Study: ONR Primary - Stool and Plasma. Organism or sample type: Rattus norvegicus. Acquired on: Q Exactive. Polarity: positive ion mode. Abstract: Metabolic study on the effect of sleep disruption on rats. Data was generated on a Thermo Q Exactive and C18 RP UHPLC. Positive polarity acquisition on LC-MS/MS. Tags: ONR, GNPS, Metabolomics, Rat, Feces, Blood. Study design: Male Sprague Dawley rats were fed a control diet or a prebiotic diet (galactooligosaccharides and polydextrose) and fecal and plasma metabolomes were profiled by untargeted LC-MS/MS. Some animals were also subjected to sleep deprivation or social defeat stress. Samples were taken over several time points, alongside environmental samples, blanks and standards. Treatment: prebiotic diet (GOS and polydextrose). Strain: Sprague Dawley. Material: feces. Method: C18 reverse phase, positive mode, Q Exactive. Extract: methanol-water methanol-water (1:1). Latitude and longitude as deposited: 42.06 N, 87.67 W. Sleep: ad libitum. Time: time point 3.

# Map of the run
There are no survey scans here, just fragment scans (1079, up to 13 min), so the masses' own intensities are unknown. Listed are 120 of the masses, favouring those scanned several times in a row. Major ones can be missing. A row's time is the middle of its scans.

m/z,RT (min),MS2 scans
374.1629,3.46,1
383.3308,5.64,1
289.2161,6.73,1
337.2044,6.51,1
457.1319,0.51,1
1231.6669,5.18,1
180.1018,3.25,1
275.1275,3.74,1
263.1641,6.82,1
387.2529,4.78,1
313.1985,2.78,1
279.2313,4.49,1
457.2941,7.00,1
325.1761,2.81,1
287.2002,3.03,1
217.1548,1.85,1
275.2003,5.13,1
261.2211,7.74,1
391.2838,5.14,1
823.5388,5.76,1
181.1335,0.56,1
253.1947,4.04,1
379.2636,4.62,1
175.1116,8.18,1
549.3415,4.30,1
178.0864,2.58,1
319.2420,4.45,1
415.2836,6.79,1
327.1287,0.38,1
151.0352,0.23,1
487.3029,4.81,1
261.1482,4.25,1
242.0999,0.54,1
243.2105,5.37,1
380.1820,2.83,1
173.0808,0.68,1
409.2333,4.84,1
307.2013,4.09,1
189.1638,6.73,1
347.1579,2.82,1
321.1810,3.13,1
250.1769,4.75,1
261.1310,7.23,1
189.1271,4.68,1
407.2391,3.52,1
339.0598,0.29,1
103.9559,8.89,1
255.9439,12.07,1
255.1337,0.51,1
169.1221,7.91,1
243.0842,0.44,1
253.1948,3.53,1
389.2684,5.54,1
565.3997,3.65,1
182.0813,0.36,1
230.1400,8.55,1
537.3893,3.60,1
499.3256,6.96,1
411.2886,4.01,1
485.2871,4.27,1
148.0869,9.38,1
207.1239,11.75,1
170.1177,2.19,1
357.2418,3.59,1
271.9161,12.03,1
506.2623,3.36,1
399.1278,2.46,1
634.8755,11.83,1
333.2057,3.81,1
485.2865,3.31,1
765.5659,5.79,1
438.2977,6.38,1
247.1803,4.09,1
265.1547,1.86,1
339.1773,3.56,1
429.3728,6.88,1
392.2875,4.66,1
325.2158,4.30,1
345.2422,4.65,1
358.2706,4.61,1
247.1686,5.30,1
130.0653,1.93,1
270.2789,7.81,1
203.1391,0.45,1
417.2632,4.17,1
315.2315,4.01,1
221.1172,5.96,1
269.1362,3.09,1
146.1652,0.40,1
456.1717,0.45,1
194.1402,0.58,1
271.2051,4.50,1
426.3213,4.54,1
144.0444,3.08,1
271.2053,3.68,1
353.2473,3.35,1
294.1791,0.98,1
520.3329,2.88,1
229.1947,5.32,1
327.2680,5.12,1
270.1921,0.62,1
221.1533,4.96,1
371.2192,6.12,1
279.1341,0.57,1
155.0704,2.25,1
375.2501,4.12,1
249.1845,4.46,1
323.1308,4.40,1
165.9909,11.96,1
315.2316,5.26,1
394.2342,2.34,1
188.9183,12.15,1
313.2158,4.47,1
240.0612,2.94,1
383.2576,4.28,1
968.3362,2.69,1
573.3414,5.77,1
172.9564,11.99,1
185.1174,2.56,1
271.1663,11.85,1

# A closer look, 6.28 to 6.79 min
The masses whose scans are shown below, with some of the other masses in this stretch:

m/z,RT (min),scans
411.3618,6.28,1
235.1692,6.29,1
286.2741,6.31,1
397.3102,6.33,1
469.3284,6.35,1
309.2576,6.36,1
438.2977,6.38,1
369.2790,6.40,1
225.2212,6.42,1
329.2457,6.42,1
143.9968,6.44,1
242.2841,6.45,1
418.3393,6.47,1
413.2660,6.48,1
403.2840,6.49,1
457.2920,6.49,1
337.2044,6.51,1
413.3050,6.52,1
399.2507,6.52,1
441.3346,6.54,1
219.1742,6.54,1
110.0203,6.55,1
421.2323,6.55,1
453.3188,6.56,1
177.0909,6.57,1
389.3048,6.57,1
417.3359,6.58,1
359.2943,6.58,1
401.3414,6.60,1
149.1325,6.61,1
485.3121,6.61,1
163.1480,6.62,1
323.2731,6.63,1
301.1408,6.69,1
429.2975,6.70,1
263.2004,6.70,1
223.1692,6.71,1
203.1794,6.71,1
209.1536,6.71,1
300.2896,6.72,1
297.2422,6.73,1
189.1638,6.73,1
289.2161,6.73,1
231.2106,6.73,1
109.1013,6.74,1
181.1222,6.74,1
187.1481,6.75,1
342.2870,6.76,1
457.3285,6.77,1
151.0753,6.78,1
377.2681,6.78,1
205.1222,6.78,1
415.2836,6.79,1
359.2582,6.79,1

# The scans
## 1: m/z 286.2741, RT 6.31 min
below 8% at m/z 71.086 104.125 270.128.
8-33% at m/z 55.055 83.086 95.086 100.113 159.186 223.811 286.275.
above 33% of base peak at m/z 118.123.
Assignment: C17H36NO2+; most likely C17H35NO2 as [M+H]+. No structure assigned. Confidence 0.97.
Assigned peaks: 55.055: C4H7+; 71.086: C5H11+; 83.086: C6H11+; 95.086: C7H11+; 100.113: C6H14N+; 118.123: C6H16NO+; 286.275: precursor

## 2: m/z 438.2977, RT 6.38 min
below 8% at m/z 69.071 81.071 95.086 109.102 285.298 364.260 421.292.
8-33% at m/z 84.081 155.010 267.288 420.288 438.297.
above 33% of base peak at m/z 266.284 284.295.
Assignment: [M+H]+ of LPE O-16:1, C21H44NO6P; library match, given at the level the spectrum supports. The chain is known only by its carbons and double bonds.
Assigned peaks: 81.071: C6H9+; 84.081: C5H10N+; 95.086: C7H11+; 155.010: C3H8O5P+; 266.284: C18H36N+; 284.295: C18H38NO+; 420.288: C21H43NO5P+; 438.297: precursor

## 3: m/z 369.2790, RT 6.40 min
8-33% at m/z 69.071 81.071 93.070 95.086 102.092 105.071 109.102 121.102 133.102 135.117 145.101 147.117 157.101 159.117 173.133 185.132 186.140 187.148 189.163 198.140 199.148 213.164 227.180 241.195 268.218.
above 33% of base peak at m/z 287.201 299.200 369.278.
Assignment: The ion is C25H37O2+. Confidence 0.96.
Assigned peaks: 69.071: C5H9+; 81.071: C6H9+; 93.070: C7H9+; 95.086: C7H11+; 105.071: C8H9+; 109.102: C8H13+; 121.102: C9H13+; 133.102: C10H13+; 135.117: C10H15+; 145.101: C11H13+; 147.117: C11H15+; 157.101: C12H13+; 159.117: C12H15+; 173.133: C13H17+; 185.132: C14H17+; 186.140: C14H18+•; 187.148: C14H19+; 189.163: C14H21+; 198.140: C15H18+•; 199.148: C15H19+; 213.164: C16H21+; 227.180: C17H23+; 241.195: C18H25+; 268.218: C20H28+•; 287.201: C19H27O2+; 369.278: precursor
Candidates for C25H40O4 [M+H-2H2O]+, with the chance of each: C=C1CC2CC(O)CCC2(C)C2CC(O)C3(C)C(C(C)CCC(=O)O)CCC3C12: 0.26; CC(CCC(=O)O)C1CCC2C3CCC4CC(OC=O)CCC4(C)C3CCC12C: 0.06; CC(CCC(=O)O)C1CCC2C3C(C=O)CC4CC(O)CCC4(C)C3CCC12C: 0.05; C=C1C(O)C2C(CCC3(C)C(C(C)CCC(=O)O)CCC23)C2(C)CCC(O)CC12: 0.03; other: 0.60

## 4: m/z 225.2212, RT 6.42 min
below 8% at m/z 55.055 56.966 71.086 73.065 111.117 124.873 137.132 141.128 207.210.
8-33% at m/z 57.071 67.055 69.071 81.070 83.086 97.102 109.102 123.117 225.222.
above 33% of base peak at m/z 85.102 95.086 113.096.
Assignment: The ion is C15H29O+. Confidence 0.99.
Assigned peaks: 55.055: C4H7+; 57.071: C4H9+; 67.055: C5H7+; 69.071: C5H9+; 71.086: C5H11+; 73.065: C4H9O+; 81.070: C6H9+; 83.086: C6H11+; 85.102: C6H13+; 95.086: C7H11+; 97.102: C7H13+; 109.102: C8H13+; 111.117: C8H15+; 113.096: C7H13O+; 123.117: C9H15+; 137.132: C10H17+; 141.128: C9H17O+; 207.210: C15H27+; 225.222: precursor

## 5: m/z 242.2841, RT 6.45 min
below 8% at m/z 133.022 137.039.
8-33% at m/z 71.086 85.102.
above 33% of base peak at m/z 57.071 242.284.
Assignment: The ion is C16H36N+. Confidence 1.00.
Assigned peaks: 57.071: C4H9+; 71.086: C5H11+; 85.102: C6H13+; 242.284: precursor

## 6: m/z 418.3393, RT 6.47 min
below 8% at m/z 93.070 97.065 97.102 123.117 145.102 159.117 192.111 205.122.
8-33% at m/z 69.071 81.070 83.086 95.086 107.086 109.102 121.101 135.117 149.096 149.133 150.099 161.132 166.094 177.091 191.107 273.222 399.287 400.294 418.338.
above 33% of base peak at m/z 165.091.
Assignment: Best ion formula, uncertain: C27H45O3+. What was isolated is the M+1 isotope of that ion. Confidence 0.72.

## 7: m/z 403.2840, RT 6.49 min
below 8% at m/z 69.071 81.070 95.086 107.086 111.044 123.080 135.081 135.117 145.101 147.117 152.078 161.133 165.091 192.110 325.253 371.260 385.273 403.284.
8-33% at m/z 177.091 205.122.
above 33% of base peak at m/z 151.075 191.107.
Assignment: The ion is C25H39O4+. Confidence 0.99.
Assigned peaks: 81.070: C6H9+; 95.086: C7H11+; 135.081: C9H11O+; 145.101: C11H13+; 147.117: C11H15+; 151.075: C9H11O2+; 165.091: C10H13O2+; 177.091: C11H13O2+; 191.107: C12H15O2+; 205.122: C13H17O2+; 325.253: C23H33O+; 403.284: precursor

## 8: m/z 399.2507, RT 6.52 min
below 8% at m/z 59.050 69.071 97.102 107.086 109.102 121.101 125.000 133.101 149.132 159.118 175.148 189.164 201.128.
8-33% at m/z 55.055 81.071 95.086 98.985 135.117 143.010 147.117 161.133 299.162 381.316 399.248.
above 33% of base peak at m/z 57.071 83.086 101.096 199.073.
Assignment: Tri(butoxyethyl)phosphate, CCCCOCCOP(=O)(OCCOCCCC)OCCOCCCC; C18H39O7P, [M+H]+. No standard was run. Confidence 0.93.
Assigned peaks: 55.055: C4H7+; 57.071: C4H9+ from *CCCC; 59.050: C3H7O+; 81.071: C6H9+; 83.086: C6H11+; 95.086: C7H11+; 98.985: H4O4P+; 101.096: C6H13O+ from *CCOCCCC; 107.086: C8H11+; 109.102: C8H13+; 121.101: C9H13+; 125.000: C2H6O4P+; 133.101: C10H13+; 135.117: C10H15+; 143.010: C2H8O5P+; 147.117: C11H15+; 149.132: C11H17+; 161.133: C12H17+; 175.148: C13H19+; 189.164: C14H21+; 199.073: C6H16O5P+; 201.128: C14H17O+; 299.162: C12H28O6P+ from *OP(=O)(OCCOCCCC)OCCOCCCC; 399.248: precursor
Candidates for C18H39O7P [M+H]+, with the chance of each: Tri(butoxyethyl)phosphate, CCCCOCCOP(=O)(OCCOCCCC)OCCOCCCC: 0.93; other: 0.07

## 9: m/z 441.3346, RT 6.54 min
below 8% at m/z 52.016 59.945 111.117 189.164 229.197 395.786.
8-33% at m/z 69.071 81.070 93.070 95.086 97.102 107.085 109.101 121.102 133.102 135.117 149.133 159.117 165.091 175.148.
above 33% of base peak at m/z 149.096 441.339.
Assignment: The ion is C29H45O3+. Confidence 1.00.
Assigned peaks: 69.071: C5H9+; 81.070: C6H9+; 93.070: C7H9+; 95.086: C7H11+; 97.102: C7H13+; 107.085: C8H11+; 109.101: C8H13+; 111.117: C8H15+; 121.102: C9H13+; 133.102: C10H13+; 135.117: C10H15+; 149.096: C10H13O+; 149.133: C11H17+; 159.117: C12H15+; 165.091: C10H13O2+; 175.148: C13H19+; 189.164: C14H21+; 441.339: precursor
Candidates, with the chance of each: 13'-hydroxy-alpha-tocotrienol, CC(=CCCC(C)=CCCC(C)=CCCC1(C)CCc2c(C)c(O)c(C)c(C)c2O1)CO as [M+H]+: 0.10; CC(C)C1=C2C3CCC4C(C)(CCC5C(C)(C)C(O)CCC54C)C3CCC2(C=O)CC1=O as [M+H]+: 0.06; CC(=CCCC(C)=CCCC(C)=CCCC(C)(O)CCc1c(C)c(O)c(C)c(C)c1O)CO as [M+H-H2O]+: 0.04; CC1C(=O)CCC2C3(C)CCC4CC5CC(C)(C)CCC5(C)CC4(C)C3C(=O)CC12C=O as [M+H]+: 0.03; other: 0.77

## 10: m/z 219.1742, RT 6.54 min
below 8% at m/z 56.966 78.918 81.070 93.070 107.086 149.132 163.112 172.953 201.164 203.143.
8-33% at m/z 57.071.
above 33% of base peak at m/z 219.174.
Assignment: C15H23O+; most likely C15H22O as [M+H]+. No structure assigned. Confidence 0.93.
Assigned peaks: 57.071: C4H9+; 81.070: C6H9+; 93.070: C7H9+; 107.086: C8H11+; 163.112: C11H15O+; 201.164: C15H21+; 203.143: C14H19O+; 219.174: precursor
Candidates for C15H22O [M+H]+, with the chance of each: 3,5-Di-tert-butylbenzaldehyde, CC(C)(C)c1cc(C=O)cc(C(C)(C)C)c1: 0.24; other: 0.76

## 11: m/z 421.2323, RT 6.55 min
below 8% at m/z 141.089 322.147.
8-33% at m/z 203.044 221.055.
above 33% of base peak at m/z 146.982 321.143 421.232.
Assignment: Comes out with scan 8, and together they fit one molecule, C18H39O7P, as [M+H]+ there and [M+Na]+ here. The ion is then C18H39NaO7P+.
Assigned peaks: 141.089: C6H14NaO2+; 146.982: C2H5NaO4P+; 203.044: C6H13NaO4P+; 221.055: C6H15NaO5P+; 321.143: C12H27NaO6P+; 421.232: precursor
Candidates for C18H39O7P [M+Na]+, with the chance of each: Tri(butoxyethyl)phosphate, CCCCOCCOP(=O)(OCCOCCCC)OCCOCCCC: 0.17; other: 0.83

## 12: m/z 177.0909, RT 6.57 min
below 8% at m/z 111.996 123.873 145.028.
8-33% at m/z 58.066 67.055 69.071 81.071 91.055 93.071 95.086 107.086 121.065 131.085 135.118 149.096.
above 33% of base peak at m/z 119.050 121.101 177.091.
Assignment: The ion is C11H13O2+. Confidence 0.99.
Assigned peaks: 67.055: C5H7+; 69.071: C5H9+; 81.071: C6H9+; 91.055: C7H7+; 93.071: C7H9+; 95.086: C7H11+; 107.086: C8H11+; 119.050: C8H7O+; 121.065: C8H9O+; 121.101: C9H13+; 131.085: C10H11+; 149.096: C10H13O+; 177.091: precursor

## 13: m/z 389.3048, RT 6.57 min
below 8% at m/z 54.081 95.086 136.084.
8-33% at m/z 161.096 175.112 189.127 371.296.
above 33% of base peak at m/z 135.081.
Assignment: The ion is C25H41O3+. Confidence 0.99.
Assigned peaks: 95.086: C7H11+; 135.081: C9H11O+; 161.096: C11H13O+; 175.112: C12H15O+; 189.127: C13H17O+; 371.296: C25H39O2+

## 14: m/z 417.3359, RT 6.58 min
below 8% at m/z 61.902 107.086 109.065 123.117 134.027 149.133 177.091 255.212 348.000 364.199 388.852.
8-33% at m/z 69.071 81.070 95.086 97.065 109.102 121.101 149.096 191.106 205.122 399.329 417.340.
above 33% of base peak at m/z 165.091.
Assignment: The ion is C27H45O3+. Confidence 0.99.
Assigned peaks: 69.071: C5H9+; 81.070: C6H9+; 95.086: C7H11+; 97.065: C6H9O+; 107.086: C8H11+; 109.065: C7H9O+; 109.102: C8H13+; 121.101: C9H13+; 123.117: C9H15+; 149.096: C10H13O+; 149.133: C11H17+; 165.091: C10H13O2+; 177.091: C11H13O2+; 191.106: C12H15O2+; 205.122: C13H17O2+; 255.212: C19H27+; 417.340: precursor

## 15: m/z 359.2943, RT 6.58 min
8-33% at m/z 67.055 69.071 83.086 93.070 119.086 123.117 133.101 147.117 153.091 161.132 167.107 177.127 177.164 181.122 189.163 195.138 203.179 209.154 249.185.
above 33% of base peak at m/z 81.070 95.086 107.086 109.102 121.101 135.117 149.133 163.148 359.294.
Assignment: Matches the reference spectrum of Lithocholic acid. Formula C24H40O3, ion [M+H-H2O]+, structure C(C)(CCC(=O)O)C1CCC2C3CCC4CC(O)CCC4(C)C3CCC12C.
Assigned peaks: 67.055: C5H7+; 69.071: C5H9+; 81.070: C6H9+; 83.086: C6H11+; 93.070: C7H9+; 95.086: C7H11+; 107.086: C8H11+; 109.102: C8H13+; 119.086: C9H11+; 121.101: C9H13+; 123.117: C9H15+; 133.101: C10H13+; 135.117: C10H15+; 147.117: C11H15+; 149.133: C11H17+; 153.091: C9H13O2+; 161.132: C12H17+; 163.148: C12H19+; 167.107: C10H15O2+; 177.127: C12H17O+; 177.164: C13H21+; 181.122: C11H17O2+; 189.163: C14H21+; 195.138: C12H19O2+; 203.179: C15H23+; 209.154: C13H21O2+; 249.185: C16H25O2+; 359.294: precursor

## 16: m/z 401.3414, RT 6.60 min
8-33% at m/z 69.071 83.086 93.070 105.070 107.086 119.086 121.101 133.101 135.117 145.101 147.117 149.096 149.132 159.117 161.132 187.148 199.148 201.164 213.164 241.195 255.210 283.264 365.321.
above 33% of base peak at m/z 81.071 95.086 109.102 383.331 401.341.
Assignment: C27H45O2+; most likely C27H44O2 as [M+H]+. No structure assigned. Confidence 0.82. Likely class: Steroids and steroid derivatives.
Assigned peaks: 69.071: C5H9+; 81.071: C6H9+; 83.086: C6H11+; 93.070: C7H9+; 95.086: C7H11+; 105.070: C8H9+; 107.086: C8H11+; 109.102: C8H13+; 119.086: C9H11+; 121.101: C9H13+; 133.101: C10H13+; 135.117: C10H15+; 145.101: C11H13+; 147.117: C11H15+; 149.096: C10H13O+; 149.132: C11H17+; 159.117: C12H15+; 161.132: C12H17+; 187.148: C14H19+; 199.148: C15H19+; 201.164: C15H21+; 213.164: C16H21+; 241.195: C18H25+; 283.264: C18H35O2+; 365.321: C27H41+; 383.331: C27H43O+; 401.341: precursor
Candidates for C27H44O2 [M+H]+, with the chance of each: CC(CO)CCCC(C)C1CCC2C3=CCC4CC(=O)CCC4(C)C3CCC21C: 0.07; CC(CCCC(C)(C)O)C1CCC2C3=CC(=O)C4CCCCC4(C)C3CCC21C: 0.04; cholesta-5,7-dien-3beta,25-diol, CC(CCCC(C)(C)O)C1CCC2C3=CC=C4CC(O)CCC4(C)C3CCC21C: 0.04; 25-Hydroxytachysterol 3, CC1=C(C=CC2=CCCC3(C)C2CCC3C(C)CCCC(C)(C)O)CC(O)CC1: 0.04; 25-epoxycholesterol, CC(CCC1OC1(C)C)C1CCC2C3CC=C4CC(O)CCC4(C)C3CCC12C: 0.04; other: 0.77

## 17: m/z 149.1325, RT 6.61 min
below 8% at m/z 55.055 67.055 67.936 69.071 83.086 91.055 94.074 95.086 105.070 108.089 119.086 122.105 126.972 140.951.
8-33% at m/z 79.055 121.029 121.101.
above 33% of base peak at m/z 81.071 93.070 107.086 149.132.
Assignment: The ion is C11H17+. Confidence 1.00.
Assigned peaks: 55.055: C4H7+; 67.055: C5H7+; 69.071: C5H9+; 79.055: C6H7+; 81.071: C6H9+; 83.086: C6H11+; 91.055: C7H7+; 93.070: C7H9+; 95.086: C7H11+; 105.070: C8H9+; 107.086: C8H11+; 121.101: C9H13+; 149.132: precursor

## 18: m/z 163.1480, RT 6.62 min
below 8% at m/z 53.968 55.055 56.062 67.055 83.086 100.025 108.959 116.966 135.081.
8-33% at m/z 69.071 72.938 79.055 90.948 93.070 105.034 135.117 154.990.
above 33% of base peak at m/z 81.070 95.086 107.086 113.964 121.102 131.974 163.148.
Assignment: The ion is C12H19+. Confidence 0.99.
Assigned peaks: 55.055: C4H7+; 67.055: C5H7+; 69.071: C5H9+; 79.055: C6H7+; 81.070: C6H9+; 83.086: C6H11+; 93.070: C7H9+; 95.086: C7H11+; 107.086: C8H11+; 121.102: C9H13+; 135.117: C10H15+; 163.148: precursor

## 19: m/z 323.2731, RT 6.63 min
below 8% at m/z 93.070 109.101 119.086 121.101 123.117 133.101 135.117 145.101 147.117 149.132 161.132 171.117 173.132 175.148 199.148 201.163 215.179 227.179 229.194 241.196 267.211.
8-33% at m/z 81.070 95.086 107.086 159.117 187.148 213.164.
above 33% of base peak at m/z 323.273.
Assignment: The ion is C24H35+. Confidence 0.94.
Assigned peaks: 81.070: C6H9+; 93.070: C7H9+; 95.086: C7H11+; 107.086: C8H11+; 109.101: C8H13+; 119.086: C9H11+; 121.101: C9H13+; 123.117: C9H15+; 133.101: C10H13+; 135.117: C10H15+; 145.101: C11H13+; 147.117: C11H15+; 149.132: C11H17+; 159.117: C12H15+; 161.132: C12H17+; 171.117: C13H15+; 173.132: C13H17+; 175.148: C13H19+; 187.148: C14H19+; 199.148: C15H19+; 201.163: C15H21+; 213.164: C16H21+; 215.179: C16H23+; 227.179: C17H23+; 241.196: C18H25+; 267.211: C20H27+; 323.273: precursor

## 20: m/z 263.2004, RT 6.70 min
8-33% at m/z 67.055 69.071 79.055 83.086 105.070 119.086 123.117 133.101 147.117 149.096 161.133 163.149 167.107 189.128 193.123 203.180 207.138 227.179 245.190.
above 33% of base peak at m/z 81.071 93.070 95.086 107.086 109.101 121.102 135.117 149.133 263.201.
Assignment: The ion is C17H27O2+. Confidence 1.00.
Assigned peaks: 67.055: C5H7+; 69.071: C5H9+; 79.055: C6H7+; 81.071: C6H9+; 83.086: C6H11+; 93.070: C7H9+; 95.086: C7H11+; 105.070: C8H9+; 107.086: C8H11+; 109.101: C8H13+; 119.086: C9H11+; 121.102: C9H13+; 123.117: C9H15+; 133.101: C10H13+; 135.117: C10H15+; 147.117: C11H15+; 149.096: C10H13O+; 149.133: C11H17+; 161.133: C12H17+; 163.149: C12H19+; 167.107: C10H15O2+; 189.128: C13H17O+; 193.123: C12H17O2+; 203.180: C15H23+; 207.138: C13H19O2+; 227.179: C17H23+; 245.190: C17H25O+; 263.201: precursor

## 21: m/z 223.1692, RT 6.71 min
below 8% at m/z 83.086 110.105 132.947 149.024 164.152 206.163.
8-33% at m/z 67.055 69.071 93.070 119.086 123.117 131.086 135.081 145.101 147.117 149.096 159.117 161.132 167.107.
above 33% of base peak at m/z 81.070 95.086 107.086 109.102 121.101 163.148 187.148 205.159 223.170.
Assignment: The ion is C14H23O2+. Confidence 1.00.
Assigned peaks: 67.055: C5H7+; 69.071: C5H9+; 81.070: C6H9+; 83.086: C6H11+; 93.070: C7H9+; 95.086: C7H11+; 107.086: C8H11+; 109.102: C8H13+; 119.086: C9H11+; 121.101: C9H13+; 123.117: C9H15+; 135.081: C9H11O+; 145.101: C11H13+; 147.117: C11H15+; 149.096: C10H13O+; 159.117: C12H15+; 161.132: C12H17+; 163.148: C12H19+; 167.107: C10H15O2+; 187.148: C14H19+; 205.159: C14H21O+; 223.170: precursor

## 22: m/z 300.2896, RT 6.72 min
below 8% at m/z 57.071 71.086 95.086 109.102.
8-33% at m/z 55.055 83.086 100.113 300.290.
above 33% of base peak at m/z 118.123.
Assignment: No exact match. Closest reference: Lauric isopropanolamide, CCCCCCCCCCCC(=O)NCC(C)O ([M+H]+ 258.2428), shifted by +42.0470 (+C3H6). 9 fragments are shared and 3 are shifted. Formula C18H37NO2, [M+H]+. Probably C3H6 more (longer chain); the site is not known. The formula is firmer than the structure.
Assigned peaks: 57.071: C4H9+; 71.086: C5H11+; 83.086: C6H11+; 95.086: C7H11+; 100.113: C6H14N+; 109.102: C8H13+; 118.123: C6H16NO+; 300.290: precursor

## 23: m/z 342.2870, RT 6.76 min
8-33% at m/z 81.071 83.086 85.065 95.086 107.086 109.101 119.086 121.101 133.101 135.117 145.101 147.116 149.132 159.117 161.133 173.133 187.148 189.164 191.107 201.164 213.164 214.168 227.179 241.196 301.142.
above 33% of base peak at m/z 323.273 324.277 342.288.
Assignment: Best ion formula, uncertain: C24H37O+. What was isolated is the M+1 isotope of that ion. Confidence 0.84.

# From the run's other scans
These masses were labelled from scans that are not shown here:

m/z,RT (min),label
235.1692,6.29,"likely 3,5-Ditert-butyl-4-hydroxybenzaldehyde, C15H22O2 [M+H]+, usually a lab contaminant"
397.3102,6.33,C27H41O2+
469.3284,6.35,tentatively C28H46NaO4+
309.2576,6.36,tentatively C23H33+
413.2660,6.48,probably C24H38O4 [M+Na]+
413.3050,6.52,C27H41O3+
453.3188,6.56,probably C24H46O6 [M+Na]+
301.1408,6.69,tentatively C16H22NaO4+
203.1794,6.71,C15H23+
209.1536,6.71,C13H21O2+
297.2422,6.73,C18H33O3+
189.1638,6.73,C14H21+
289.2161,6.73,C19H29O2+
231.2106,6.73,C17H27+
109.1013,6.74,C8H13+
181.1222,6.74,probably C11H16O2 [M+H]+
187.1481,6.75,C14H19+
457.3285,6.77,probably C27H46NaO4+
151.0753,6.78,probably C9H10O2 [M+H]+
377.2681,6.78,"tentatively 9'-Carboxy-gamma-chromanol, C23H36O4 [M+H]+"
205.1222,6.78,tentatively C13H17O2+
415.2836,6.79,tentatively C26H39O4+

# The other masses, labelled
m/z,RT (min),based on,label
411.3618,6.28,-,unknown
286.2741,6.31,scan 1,probably C17H35NO2 [M+H]+
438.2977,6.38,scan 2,"putatively LPE O-16:1, C21H44NO6P [M+H]+"
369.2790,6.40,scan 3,C25H37O2+
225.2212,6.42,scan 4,C15H29O+
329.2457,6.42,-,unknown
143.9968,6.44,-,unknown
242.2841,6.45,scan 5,C16H36N+
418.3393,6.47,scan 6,perhaps an isotope peak of C27H45O3+
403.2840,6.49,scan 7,C25H39O4+
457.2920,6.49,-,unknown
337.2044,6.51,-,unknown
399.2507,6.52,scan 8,"Tri(butoxyethyl)phosphate, C18H39O7P [M+H]+, usually a lab contaminant"
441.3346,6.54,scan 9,C29H45O3+
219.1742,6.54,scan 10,probably C15H22O [M+H]+
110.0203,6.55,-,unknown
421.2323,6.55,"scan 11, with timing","probably [M+Na]+ of the molecule that gives 399.2507 (Tri(butoxyethyl)phosphate), usually a lab contaminant"
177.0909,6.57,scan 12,C11H13O2+
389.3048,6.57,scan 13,C25H41O3+
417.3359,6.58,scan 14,C27H45O3+
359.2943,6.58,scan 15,"putatively Lithocholic acid, C24H40O3 [M+H-H2O]+"
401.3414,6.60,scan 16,probably C27H44O2 [M+H]+
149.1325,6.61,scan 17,C11H17+
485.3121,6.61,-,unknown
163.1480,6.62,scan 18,C12H19+
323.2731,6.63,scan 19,C24H35+
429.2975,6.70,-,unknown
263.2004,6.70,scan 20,C17H27O2+
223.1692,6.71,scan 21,C14H23O2+
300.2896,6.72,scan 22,probably C18H37NO2 [M+H]+
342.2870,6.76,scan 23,perhaps an isotope peak of C24H37O+
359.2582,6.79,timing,probably [M+H-H2O]+ of the molecule that gives 377.2681 (tentatively 9'-Carboxy-gamma-chromanol)

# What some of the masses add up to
- At 6.52 min, 2 masses probably come from one molecule, Tri(butoxyethyl)phosphate (C18H39O7P), usually a lab contaminant: 399.2507 [M+H]+ and 421.2323 [M+Na]+.
- At 6.78 min, 2 masses probably come from one molecule, tentatively 9'-Carboxy-gamma-chromanol (C23H36O4): 377.2681 [M+H]+ and 359.2582 [M+H-H2O]+.